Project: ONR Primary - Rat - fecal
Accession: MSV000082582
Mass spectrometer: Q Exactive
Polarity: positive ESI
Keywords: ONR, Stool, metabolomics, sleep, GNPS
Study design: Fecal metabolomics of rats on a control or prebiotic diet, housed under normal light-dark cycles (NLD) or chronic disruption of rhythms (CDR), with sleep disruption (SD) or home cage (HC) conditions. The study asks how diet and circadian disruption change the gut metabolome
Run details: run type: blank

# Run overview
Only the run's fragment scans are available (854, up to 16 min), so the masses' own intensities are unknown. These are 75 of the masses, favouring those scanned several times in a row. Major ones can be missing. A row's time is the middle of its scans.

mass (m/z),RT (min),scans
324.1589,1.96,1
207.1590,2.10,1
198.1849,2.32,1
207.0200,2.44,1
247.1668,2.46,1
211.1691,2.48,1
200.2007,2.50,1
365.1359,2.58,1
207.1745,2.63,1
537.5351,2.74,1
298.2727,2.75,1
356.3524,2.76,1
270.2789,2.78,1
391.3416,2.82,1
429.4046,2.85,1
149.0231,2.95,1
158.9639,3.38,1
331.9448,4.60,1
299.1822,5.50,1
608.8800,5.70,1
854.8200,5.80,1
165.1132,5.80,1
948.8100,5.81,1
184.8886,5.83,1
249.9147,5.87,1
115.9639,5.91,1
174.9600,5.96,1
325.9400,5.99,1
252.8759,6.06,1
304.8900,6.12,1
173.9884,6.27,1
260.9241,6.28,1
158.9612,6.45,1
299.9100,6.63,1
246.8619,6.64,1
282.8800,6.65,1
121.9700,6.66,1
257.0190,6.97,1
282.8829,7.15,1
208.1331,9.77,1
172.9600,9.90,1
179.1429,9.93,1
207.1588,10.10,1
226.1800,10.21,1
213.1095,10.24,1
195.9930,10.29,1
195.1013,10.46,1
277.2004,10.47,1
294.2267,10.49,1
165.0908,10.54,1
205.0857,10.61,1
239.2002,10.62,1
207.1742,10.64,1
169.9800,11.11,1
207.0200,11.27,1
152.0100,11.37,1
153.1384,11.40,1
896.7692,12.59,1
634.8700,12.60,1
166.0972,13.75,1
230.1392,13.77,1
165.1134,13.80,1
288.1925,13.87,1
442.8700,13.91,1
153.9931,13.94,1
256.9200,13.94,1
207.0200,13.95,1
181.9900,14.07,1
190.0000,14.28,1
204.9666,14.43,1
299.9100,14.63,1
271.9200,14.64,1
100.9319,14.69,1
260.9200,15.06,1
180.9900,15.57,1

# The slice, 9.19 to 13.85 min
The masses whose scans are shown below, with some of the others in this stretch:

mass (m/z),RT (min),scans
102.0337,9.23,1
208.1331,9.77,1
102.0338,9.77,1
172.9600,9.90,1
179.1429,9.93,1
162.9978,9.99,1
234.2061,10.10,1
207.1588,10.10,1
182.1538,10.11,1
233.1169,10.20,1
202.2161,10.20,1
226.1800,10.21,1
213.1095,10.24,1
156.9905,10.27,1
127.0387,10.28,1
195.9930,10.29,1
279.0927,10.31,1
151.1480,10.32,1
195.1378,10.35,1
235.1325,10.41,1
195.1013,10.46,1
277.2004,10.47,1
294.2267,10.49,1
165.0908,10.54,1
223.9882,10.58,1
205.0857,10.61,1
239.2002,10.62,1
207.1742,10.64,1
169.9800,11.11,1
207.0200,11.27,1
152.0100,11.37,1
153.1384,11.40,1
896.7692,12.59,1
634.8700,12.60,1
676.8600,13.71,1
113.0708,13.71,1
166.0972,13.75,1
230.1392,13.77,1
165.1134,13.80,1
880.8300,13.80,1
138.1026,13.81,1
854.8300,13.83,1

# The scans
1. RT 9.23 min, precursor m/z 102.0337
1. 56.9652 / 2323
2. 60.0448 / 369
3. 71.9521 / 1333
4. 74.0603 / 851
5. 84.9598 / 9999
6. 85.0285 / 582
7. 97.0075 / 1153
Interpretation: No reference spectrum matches. Formula: undetermined.

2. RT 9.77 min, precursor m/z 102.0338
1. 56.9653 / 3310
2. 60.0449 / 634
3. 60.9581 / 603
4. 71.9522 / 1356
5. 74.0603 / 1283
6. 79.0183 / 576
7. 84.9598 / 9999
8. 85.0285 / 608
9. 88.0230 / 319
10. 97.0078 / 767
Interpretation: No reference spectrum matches. Formula: undetermined.

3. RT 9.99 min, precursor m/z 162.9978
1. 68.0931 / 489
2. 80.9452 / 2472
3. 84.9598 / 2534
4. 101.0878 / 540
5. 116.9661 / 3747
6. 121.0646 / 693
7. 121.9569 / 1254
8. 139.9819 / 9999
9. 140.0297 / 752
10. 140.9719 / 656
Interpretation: Likely inorganic or metal-containing ion. (p = 0.80)

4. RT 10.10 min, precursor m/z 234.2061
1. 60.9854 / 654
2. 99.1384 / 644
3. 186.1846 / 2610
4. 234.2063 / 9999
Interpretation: Ion formula probably C12H28NO3+. (p = 0.89).
Structure candidates, most likely first:
- 12-Hydroxy lauric acid, O=C(O)CCCCCCCCCCCO as [M+NH4]+ 26%
- N,N-bis(2-hydroxyethyl)octan-1-amine oxide, CCCCCCCC[N+]([O-])(CCO)CCO as [M+H]+ 5%
- other 69%
Peaks:
- 234.2063 C12H28NO3+ (precursor)
- 186.1846 C11H24NO+ (loss of CH4O2)

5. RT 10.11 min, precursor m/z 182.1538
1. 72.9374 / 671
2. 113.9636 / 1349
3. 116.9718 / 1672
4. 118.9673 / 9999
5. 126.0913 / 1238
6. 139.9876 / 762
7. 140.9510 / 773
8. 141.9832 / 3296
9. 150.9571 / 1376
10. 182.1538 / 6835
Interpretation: Likely inorganic or metal-containing ion. (p = 0.80)

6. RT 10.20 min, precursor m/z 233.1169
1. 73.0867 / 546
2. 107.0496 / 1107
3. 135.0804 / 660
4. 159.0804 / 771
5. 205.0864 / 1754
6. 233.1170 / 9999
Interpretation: Likely formula C14H16O3 ([M+H]+, ion C14H17O3+). (p = 0.80).
Structure candidates for C14H16O3 [M+H]+, most likely first:
- C=CCc1c(O)c(C(C)=O)cc2c1OCCC2 26%
- ethyl 3-methyl-2,5-dihydro-1-benzoxepine-7-carboxylate, CCOC(=O)c1ccc2c(c1)CC=C(C)CO2 4%
- other 70%
Peaks:
- 233.1170 C14H17O3+ (precursor)
- 205.0864 C12H13O3+ (loss of C2H4)
- 159.0804 C11H11O+ (loss of C3H6O2)
- 135.0804 C9H11O+ (loss of C5H6O2)
- 107.0496 C7H7O+

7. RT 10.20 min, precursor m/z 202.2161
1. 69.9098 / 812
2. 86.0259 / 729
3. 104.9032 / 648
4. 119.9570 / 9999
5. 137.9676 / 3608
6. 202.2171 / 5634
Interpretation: Ion formula probably C12H28NO+. Some main peaks are unassigned, so the spectrum may be mixed.

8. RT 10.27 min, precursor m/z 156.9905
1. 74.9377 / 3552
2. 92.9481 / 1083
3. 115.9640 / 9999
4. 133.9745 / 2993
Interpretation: Likely inorganic or metal-containing ion. (p = 0.80)

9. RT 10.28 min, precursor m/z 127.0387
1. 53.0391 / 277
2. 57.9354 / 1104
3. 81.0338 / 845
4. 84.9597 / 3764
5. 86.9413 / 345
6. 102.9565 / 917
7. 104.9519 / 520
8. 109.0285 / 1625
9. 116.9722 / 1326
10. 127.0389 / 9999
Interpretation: Composition C6H7O3+; not identified further.

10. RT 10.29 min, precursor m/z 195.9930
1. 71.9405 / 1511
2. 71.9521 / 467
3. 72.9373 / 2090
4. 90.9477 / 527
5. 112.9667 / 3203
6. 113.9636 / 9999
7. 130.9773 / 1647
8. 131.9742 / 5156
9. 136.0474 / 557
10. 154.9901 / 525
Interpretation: Likely inorganic or metal-containing ion. (p = 0.80)

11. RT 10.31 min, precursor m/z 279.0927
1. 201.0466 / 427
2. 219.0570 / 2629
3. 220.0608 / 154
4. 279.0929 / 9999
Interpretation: Ion formula probably C18H16OP+.

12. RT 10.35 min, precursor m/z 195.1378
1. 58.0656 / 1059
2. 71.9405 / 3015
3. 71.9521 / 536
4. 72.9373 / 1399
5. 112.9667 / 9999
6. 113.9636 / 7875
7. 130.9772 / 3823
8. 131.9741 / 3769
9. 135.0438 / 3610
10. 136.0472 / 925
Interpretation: Composition C12H19O2+; not identified further. May be an in-source fragment. Some main peaks are unassigned, so the spectrum may be mixed.

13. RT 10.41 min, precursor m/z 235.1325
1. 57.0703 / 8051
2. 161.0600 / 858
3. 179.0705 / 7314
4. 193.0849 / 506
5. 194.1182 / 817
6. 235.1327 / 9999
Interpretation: Composition C14H19O3+; not identified further. (p = 1.00).
Peaks:
- 235.1327 C14H19O3+ (precursor)
- 179.0705 C10H11O3+ (loss of C4H8)
- 161.0600 C10H9O2+ (loss of C4H10O)
- 57.0703 C4H9+

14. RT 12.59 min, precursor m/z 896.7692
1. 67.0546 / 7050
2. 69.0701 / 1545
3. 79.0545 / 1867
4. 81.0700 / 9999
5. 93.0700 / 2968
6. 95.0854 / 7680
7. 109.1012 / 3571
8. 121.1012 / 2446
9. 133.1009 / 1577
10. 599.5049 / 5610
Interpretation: Level 3: TG 54:6 | C57H98O6 | [M+NH4]+. Only the total of carbons and double bonds is known.
Peaks:
- 599.5049 C39H67O4+
- 133.1009 C10H13+
- 121.1012 C9H13+
- 109.1012 C8H13+
- 95.0854 C7H11+
- 93.0700 C7H9+
- 81.0700 C6H9+
- 79.0545 C6H7+
- 69.0701 C5H9+
- 67.0546 C5H7+

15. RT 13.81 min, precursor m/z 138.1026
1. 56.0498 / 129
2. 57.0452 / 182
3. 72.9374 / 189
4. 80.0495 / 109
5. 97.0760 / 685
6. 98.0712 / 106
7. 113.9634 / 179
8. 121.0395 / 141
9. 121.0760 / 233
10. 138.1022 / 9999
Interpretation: Composition C7H12N3+; not identified further. (p = 1.00).
Peaks:
- 138.1022 C7H12N3+ (precursor)
- 121.0760 C7H9N2+ (loss of NH3)
- 98.0712 C4H8N3+ (loss of C3H4)
- 97.0760 C5H9N2+ (loss of C2H3N)
- 80.0495 C5H6N+ (loss of C2H6N2)
- 57.0452 C2H5N2+ (loss of C5H7N)
- 56.0498 C3H6N+ (loss of C4H6N2)

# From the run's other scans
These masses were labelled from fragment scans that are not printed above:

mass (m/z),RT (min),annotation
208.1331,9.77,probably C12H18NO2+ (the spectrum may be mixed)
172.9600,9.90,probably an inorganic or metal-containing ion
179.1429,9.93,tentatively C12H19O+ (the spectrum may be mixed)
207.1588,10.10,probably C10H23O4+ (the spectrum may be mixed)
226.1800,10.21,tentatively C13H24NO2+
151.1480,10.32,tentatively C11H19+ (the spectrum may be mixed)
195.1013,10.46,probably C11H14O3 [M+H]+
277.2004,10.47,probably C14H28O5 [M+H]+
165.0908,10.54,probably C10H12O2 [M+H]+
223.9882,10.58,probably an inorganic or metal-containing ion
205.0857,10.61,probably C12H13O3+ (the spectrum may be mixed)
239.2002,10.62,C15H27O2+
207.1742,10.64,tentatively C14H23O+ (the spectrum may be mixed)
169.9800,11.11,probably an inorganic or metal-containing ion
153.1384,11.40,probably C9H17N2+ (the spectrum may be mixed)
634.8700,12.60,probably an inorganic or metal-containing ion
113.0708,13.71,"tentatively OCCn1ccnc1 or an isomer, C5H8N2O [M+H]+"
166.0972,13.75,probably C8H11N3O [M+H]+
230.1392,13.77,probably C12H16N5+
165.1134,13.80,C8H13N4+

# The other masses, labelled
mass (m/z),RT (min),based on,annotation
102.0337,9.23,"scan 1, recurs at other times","unknown (perhaps background, or a peak's tail)"
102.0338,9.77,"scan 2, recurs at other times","unknown (perhaps background, or a peak's tail)"
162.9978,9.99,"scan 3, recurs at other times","probably an inorganic or metal-containing ion (perhaps background, or a peak's tail)"
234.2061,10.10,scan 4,tentatively C12H28NO3+
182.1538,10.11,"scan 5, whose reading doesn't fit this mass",unknown
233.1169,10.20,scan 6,probably C14H16O3 [M+H]+
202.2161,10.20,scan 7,tentatively C12H28NO+ (the spectrum may be mixed)
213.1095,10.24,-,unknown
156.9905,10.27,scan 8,probably an inorganic or metal-containing ion
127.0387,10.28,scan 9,probably C6H7O3+
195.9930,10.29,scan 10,probably an inorganic or metal-containing ion
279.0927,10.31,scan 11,tentatively C18H16OP+
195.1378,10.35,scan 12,probably C12H19O2+ (the spectrum may be mixed)
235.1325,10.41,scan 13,C14H19O3+
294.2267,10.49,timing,probably [M+NH4]+ of the molecule that gives 277.2004 (C14H28O5)
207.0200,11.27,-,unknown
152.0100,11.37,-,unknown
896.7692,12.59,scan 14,"TG 54:6, C57H98O6 [M+NH4]+"
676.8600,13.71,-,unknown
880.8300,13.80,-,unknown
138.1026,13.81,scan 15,C7H12N3+
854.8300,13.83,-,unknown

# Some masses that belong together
- At 10.47 min, 2 masses probably come from one molecule, C14H28O5: 277.2004 [M+H]+ and 294.2267 [M+NH4]+.